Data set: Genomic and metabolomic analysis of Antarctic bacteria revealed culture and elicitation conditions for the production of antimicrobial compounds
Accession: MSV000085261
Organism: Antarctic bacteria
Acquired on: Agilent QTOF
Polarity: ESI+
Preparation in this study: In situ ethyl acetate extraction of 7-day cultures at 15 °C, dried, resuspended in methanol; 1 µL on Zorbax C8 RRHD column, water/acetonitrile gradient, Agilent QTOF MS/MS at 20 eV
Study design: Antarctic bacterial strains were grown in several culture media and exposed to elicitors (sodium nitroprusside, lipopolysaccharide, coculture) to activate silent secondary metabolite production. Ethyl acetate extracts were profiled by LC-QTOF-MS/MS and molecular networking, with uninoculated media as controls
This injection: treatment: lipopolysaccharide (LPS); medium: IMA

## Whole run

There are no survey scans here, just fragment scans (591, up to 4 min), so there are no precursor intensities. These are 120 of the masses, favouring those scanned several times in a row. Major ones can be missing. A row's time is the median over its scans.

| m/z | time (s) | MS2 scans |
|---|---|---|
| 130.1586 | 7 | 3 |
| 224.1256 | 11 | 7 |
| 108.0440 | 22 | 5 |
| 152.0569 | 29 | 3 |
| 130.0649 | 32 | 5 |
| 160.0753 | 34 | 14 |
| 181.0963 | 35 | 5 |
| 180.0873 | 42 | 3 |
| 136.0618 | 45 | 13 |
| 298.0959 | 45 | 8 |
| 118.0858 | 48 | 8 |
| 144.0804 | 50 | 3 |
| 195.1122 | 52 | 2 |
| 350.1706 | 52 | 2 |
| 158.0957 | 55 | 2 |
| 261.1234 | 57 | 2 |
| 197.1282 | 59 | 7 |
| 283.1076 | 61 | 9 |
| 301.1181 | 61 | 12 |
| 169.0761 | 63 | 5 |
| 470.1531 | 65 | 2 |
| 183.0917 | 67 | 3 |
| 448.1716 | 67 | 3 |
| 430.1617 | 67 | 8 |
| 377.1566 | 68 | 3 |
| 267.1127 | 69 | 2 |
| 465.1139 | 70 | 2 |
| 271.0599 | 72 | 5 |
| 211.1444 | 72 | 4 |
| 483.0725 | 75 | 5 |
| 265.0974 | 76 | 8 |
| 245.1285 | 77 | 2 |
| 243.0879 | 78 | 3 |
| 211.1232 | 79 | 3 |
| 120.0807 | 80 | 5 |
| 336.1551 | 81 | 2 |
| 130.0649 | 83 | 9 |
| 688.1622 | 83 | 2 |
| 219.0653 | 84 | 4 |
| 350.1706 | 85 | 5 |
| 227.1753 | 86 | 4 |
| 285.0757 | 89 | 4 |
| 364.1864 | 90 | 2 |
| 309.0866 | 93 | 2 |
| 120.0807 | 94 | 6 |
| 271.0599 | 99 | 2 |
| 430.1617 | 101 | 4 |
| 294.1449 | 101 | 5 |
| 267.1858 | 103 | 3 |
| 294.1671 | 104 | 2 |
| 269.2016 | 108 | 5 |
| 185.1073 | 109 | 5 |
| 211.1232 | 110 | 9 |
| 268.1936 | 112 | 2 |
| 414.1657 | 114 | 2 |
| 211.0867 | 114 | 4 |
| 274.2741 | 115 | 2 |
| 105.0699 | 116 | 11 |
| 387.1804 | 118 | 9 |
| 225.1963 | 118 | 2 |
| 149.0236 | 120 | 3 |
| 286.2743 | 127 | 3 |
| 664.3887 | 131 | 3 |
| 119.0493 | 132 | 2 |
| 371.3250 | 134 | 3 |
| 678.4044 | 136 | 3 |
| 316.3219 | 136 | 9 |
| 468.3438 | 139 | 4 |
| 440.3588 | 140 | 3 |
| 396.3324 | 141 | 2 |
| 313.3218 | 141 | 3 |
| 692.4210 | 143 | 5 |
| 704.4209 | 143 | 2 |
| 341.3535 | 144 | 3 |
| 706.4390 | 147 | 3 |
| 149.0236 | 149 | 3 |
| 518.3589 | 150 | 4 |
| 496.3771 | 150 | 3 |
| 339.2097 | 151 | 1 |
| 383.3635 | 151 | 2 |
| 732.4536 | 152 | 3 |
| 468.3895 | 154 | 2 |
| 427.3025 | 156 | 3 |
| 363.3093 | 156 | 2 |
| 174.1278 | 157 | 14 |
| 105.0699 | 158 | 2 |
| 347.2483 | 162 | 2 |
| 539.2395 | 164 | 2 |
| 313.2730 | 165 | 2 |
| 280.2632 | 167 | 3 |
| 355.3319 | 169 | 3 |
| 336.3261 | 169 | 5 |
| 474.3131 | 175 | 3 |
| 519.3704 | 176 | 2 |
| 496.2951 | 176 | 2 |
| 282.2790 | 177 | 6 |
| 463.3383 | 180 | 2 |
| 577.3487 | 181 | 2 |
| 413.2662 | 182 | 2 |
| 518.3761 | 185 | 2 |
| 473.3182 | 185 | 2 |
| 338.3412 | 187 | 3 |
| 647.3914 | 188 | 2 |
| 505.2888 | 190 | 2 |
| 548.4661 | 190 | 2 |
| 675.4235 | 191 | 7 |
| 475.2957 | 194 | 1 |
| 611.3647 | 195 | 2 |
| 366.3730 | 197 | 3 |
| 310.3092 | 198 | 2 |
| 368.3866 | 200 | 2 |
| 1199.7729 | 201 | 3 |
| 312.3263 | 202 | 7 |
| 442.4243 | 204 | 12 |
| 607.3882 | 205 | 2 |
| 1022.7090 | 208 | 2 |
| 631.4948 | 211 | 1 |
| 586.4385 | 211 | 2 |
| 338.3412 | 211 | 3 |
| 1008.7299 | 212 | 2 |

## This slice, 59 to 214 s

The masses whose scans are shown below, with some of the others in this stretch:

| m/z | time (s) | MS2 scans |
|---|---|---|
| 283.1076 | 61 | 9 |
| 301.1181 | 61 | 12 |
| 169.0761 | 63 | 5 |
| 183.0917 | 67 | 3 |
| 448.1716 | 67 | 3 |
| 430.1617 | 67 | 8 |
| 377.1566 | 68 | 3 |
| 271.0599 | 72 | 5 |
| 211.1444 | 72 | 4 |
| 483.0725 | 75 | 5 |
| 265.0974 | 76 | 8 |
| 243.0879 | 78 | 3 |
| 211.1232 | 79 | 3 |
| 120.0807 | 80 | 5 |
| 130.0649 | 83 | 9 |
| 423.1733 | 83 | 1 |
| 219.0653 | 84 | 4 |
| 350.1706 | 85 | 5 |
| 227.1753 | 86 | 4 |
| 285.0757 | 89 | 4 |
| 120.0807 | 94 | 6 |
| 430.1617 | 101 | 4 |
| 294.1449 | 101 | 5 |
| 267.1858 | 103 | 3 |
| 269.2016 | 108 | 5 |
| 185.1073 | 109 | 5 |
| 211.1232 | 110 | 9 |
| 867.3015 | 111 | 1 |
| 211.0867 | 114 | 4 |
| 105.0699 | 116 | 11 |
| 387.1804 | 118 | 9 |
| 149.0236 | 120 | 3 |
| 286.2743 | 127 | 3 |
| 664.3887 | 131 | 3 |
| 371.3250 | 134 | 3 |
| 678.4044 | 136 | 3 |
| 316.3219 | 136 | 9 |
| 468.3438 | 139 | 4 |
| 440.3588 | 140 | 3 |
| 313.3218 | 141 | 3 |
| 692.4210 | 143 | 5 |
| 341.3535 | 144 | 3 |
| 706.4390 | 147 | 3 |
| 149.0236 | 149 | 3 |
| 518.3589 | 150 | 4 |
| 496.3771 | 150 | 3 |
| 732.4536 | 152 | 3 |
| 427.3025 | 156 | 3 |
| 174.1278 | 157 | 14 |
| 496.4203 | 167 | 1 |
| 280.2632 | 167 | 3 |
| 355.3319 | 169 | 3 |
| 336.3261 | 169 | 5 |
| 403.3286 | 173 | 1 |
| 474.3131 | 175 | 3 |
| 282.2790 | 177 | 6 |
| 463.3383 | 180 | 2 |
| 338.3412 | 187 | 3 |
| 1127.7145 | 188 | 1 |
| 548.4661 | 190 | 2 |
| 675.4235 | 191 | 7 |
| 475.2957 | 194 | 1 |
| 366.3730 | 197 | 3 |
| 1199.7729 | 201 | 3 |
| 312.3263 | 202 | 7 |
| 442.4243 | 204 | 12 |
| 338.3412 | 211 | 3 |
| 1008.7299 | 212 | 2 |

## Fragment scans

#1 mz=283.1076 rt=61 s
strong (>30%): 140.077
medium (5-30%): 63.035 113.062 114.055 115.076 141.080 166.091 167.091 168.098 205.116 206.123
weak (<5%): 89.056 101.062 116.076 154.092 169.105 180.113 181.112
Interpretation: Ion formula C16H15N2O3+; adduct and structure open. This scan alone may not settle the call. Some main peaks are unassigned, so the spectrum may be mixed.

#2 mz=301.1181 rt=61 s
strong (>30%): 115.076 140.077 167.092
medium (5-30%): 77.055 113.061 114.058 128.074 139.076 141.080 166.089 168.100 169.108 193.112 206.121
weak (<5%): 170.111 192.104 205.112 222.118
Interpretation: Ion formula C16H17N2O4+; adduct and structure open. This scan alone may not settle the call. Some main peaks are unassigned, so the spectrum may be mixed.

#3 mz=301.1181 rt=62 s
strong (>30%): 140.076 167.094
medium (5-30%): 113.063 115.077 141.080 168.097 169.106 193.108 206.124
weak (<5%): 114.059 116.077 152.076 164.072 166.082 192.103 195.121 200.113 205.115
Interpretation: Ion formula C16H17N2O4+; adduct and structure open. This scan alone may not settle the call. Some main peaks are unassigned, so the spectrum may be mixed.

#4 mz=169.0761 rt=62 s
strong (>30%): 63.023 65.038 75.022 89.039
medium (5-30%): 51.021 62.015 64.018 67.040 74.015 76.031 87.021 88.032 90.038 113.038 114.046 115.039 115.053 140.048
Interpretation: Tentatively Norharman, c1ccc2c(c1)[nH]c1cnccc12 (C11H8N2, [M+H]+). Confidence 0.53.
Chance of each structure for C11H8N2 [M+H]+: Norharman, c1ccc2c(c1)[nH]c1cnccc12 (0.53) | C1=Cc2c[nH]c3cccc(c23)C=N1 (0.04) | something else (0.43)

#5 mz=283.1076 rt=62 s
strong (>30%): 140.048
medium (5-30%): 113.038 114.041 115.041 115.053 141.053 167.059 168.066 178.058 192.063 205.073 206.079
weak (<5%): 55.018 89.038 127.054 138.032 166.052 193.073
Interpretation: Ion C16H15N2O3+, likely [M+H]+ of C16H14N2O3; structure open. Confidence 0.93. Class: Harmala alkaloids.
Chance of each structure for C16H14N2O3 [M+H]+: COC(=O)CCC(=O)c1nccc2c1[nH]c1ccccc12 (in silico) (0.06) | O=C(O)CCCC(=O)c1nccc2c1[nH]c1ccccc12 (in silico) (0.04) | something else (0.90)

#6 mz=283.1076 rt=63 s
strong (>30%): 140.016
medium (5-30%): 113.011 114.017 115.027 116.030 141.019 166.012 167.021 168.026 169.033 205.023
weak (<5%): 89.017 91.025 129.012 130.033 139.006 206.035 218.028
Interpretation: Ion formula C16H15N2O3+; adduct and structure open. This scan alone may not settle the call. Some main peaks are unassigned, so the spectrum may be mixed.

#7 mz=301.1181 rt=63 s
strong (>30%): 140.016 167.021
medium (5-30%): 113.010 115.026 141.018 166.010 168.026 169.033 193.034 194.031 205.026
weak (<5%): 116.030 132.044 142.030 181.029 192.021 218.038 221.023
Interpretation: Ion formula C16H17N2O4+; adduct and structure open. This scan alone may not settle the call. Some main peaks are unassigned, so the spectrum may be mixed.

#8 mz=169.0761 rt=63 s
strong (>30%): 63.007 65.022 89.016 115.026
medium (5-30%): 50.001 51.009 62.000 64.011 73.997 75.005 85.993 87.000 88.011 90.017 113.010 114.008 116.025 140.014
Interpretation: Ion formula C11H9N2+; adduct and structure open. This scan alone may not settle the call. Some main peaks are unassigned, so the spectrum may be mixed.

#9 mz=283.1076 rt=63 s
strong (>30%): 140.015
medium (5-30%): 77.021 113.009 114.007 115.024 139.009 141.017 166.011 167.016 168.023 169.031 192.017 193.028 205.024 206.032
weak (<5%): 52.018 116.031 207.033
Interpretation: Ion formula C16H15N2O3+; adduct and structure open. This scan alone may not settle the call.

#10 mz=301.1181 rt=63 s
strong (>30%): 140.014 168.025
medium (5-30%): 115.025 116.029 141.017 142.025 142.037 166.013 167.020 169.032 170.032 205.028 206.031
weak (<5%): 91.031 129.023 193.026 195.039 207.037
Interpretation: Ion C16H17N2O4+, likely [M+H]+ of C16H16N2O4; structure open. This scan alone may not settle the call. Confidence 0.93.
Chance of each structure for C16H16N2O4 [M+H]+: 3,4,5-trihydroxy-1-(9H-pyrido[3,4-b]indol-1-yl)pentan-1-one, O=C(CC(O)C(O)CO)c1nccc2c1[nH]c1ccccc12 (0.42) | something else (0.58)

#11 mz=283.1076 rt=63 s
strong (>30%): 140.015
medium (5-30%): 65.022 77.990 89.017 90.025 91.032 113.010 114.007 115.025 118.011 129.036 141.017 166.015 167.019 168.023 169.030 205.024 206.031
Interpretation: Comes out with scan 10, and together they fit one molecule, C16H16N2O4, as [M+H]+ there and [M+H-H2O]+ here. The ion is then C16H15N2O3+.

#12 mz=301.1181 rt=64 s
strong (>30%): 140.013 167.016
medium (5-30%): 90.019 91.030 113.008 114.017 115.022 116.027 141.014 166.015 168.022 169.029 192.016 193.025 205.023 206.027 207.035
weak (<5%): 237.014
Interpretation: Ion C16H17N2O4+, likely [M+H]+ of C16H16N2O4; structure open. This scan alone may not settle the call. Confidence 0.93.
Chance of each structure for C16H16N2O4 [M+H]+: 3,4,5-trihydroxy-1-(9H-pyrido[3,4-b]indol-1-yl)pentan-1-one, O=C(CC(O)C(O)CO)c1nccc2c1[nH]c1ccccc12 (0.42) | something else (0.58)

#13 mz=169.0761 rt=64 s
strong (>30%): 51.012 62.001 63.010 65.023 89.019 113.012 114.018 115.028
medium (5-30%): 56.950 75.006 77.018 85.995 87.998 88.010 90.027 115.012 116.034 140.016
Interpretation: Ion formula C11H9N2+; adduct and structure open. This scan alone may not settle the call. Some main peaks are unassigned, so the spectrum may be mixed.

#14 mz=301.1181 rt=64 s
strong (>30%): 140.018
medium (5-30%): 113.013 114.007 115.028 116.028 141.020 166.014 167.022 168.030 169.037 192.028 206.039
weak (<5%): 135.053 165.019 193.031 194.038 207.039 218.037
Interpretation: Ion formula C16H17N2O4+; adduct and structure open. This scan alone may not settle the call.

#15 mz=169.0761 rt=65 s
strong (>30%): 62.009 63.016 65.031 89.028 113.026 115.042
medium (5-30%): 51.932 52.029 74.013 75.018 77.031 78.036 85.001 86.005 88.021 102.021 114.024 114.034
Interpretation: Ion formula C11H9N2+; adduct and structure open. This scan alone may not settle the call. Some main peaks are unassigned, so the spectrum may be mixed.

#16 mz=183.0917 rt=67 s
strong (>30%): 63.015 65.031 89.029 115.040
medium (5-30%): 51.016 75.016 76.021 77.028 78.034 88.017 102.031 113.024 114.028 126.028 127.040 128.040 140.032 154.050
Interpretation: Tentative composition C12H11N2+. This scan alone may not settle the call. Some main peaks are unassigned, so the spectrum may be mixed.

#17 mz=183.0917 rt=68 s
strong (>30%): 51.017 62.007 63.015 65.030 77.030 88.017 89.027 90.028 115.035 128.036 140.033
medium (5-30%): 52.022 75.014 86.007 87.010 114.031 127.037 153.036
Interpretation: Tentative composition C12H11N2+. This scan alone may not settle the call. Some main peaks are unassigned, so the spectrum may be mixed.

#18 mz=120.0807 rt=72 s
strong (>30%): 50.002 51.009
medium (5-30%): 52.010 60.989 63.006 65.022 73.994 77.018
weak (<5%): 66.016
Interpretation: Ion formula C8H10N+; adduct and structure open. Confidence 0.99.

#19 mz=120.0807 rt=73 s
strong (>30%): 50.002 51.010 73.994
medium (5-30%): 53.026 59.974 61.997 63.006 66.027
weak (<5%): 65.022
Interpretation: Ion formula C8H10N+; adduct and structure open. Confidence 0.99.

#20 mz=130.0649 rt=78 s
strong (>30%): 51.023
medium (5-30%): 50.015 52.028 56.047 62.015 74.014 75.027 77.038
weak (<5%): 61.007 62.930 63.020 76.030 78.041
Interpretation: Characteristic ions: 77.038 phenyl. Neutral formula C9H7N ([M+H]+); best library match Quinoline, SMILES c1ccc2ncccc2c1.

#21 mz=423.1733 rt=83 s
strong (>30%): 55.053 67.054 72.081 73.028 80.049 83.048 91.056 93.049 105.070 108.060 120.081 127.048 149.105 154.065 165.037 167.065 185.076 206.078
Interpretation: By mass alone: 120.081 C8H10N+, 105.070 C8H9+, 73.028 C3H5O2+, 72.081 C4H10N+, 55.053 C4H7+.

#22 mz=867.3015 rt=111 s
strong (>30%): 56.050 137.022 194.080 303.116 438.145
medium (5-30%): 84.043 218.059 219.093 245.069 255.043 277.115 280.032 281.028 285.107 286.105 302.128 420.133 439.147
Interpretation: By mass alone: 56.050 C3H6N+.

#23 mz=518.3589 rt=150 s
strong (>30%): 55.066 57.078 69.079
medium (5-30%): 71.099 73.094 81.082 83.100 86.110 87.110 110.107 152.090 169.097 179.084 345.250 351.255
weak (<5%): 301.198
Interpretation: Tentative composition C27H53NO6P+. Another ion of the same compound would help confirm this. Some main peaks are unassigned, so the spectrum may be mixed.

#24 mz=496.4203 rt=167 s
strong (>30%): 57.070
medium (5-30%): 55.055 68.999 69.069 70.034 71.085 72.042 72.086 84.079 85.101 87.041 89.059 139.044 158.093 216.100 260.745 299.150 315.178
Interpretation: By mass alone: 89.059 C4H9O2+, 85.101 C6H13+, 71.085 C5H11+, 57.070 C4H9+, 55.055 C4H7+.

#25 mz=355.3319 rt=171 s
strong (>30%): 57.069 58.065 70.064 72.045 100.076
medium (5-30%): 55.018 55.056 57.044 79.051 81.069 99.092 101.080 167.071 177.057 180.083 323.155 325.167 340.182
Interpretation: By mass alone: 99.092 C5H11N2+, 72.045 C3H6NO+, 70.064 C4H8N+, 58.065 C3H8N+, 57.069 C4H9+. Ranked ion formulas (unconfirmed): C21H43N2O2+, score 0.28.

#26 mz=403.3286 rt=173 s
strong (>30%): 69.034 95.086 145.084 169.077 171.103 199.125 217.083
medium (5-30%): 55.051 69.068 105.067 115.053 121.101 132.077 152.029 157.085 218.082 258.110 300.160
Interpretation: By mass alone: 121.101 C9H13+, 95.086 C7H11+, 69.068 C5H9+.

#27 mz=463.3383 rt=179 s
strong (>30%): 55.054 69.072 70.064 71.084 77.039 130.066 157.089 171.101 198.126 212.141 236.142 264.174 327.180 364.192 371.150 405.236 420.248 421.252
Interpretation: By mass alone: 77.039 C6H5+, 71.084 C5H11+, 70.064 C4H8N+, 55.054 C4H7+.

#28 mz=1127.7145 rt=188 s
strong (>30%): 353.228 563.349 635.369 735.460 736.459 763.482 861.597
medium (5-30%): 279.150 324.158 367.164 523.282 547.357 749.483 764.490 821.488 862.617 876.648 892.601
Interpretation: No annotation.

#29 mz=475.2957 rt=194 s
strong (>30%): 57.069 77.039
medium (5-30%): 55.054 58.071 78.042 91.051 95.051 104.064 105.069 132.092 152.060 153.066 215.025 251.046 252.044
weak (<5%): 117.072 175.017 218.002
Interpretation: Assigned product ions: 77.039 C6H5+, 57.069 C4H9+. Tentative composition C28H44O4P+. Confidence 0.51.

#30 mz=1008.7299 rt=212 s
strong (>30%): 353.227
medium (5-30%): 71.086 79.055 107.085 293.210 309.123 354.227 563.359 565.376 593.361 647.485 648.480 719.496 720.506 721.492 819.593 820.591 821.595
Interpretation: By mass alone: 79.055 C6H7+, 71.086 C5H11+.

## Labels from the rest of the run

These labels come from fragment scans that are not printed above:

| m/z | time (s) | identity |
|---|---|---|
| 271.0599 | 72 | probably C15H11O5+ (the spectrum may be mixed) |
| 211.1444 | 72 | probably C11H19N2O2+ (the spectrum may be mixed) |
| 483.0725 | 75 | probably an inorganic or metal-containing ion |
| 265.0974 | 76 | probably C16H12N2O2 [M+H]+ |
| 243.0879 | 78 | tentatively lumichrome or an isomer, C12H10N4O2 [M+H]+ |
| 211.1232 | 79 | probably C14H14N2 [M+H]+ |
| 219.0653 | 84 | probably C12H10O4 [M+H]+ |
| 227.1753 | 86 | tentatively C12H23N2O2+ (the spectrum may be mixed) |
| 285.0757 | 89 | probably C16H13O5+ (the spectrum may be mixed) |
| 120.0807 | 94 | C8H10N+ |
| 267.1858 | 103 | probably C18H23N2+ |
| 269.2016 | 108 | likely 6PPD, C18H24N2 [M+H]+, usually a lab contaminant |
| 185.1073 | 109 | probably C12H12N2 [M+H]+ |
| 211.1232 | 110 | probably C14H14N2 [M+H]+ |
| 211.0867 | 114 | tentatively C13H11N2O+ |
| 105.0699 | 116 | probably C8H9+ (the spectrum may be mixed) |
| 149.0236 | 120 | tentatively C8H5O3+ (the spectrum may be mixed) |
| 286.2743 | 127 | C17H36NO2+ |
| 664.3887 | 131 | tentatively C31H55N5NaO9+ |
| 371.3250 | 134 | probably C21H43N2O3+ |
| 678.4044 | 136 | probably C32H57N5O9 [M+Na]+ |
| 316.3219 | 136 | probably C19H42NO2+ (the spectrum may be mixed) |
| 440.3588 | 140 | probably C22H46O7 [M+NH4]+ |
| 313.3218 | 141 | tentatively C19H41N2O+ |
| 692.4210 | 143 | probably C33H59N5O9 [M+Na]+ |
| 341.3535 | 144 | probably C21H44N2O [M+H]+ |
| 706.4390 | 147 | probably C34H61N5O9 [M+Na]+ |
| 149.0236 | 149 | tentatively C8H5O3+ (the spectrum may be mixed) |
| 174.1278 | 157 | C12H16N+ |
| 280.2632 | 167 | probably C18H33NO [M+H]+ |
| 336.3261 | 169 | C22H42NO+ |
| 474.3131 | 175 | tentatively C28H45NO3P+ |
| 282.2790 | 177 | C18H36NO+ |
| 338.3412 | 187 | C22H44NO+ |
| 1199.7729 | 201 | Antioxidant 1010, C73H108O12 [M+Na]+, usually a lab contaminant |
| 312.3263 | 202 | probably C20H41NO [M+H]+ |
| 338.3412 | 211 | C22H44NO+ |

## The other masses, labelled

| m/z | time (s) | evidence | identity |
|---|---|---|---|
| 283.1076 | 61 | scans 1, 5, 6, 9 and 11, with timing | probably [M+H-H2O]+ of the molecule that gives 301.1181 (C16H16N2O4) |
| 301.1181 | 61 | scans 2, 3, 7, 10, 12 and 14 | probably C16H16N2O4 [M+H]+ |
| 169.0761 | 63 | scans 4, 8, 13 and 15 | tentatively Norharman, C11H8N2 [M+H]+ |
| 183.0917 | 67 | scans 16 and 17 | tentatively C12H11N2+ (the spectrum may be mixed) |
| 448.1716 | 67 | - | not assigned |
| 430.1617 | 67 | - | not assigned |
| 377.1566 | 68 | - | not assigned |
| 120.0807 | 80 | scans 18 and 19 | C8H10N+ |
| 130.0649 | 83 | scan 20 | putatively Quinoline, C9H7N [M+H]+ |
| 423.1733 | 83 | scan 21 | not assigned |
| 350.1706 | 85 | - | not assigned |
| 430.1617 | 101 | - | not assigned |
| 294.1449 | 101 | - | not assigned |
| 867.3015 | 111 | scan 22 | not assigned |
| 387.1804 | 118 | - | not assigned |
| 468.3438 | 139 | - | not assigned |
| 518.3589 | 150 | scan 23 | tentatively C27H53NO6P+ (the spectrum may be mixed) |
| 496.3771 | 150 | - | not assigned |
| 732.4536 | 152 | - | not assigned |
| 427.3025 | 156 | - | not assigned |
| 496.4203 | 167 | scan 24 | not assigned |
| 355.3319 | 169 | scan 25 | not assigned |
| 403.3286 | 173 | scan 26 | not assigned |
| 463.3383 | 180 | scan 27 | not assigned |
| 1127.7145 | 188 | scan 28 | not assigned |
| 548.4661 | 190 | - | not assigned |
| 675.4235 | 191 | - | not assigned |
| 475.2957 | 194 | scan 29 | tentatively C28H44O4P+ |
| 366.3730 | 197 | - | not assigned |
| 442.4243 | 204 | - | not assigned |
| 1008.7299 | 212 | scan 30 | not assigned |

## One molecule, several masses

- At 61 s, 2 masses probably come from one molecule, C16H16N2O4: 301.1181 [M+H]+ and 283.1076 [M+H-H2O]+.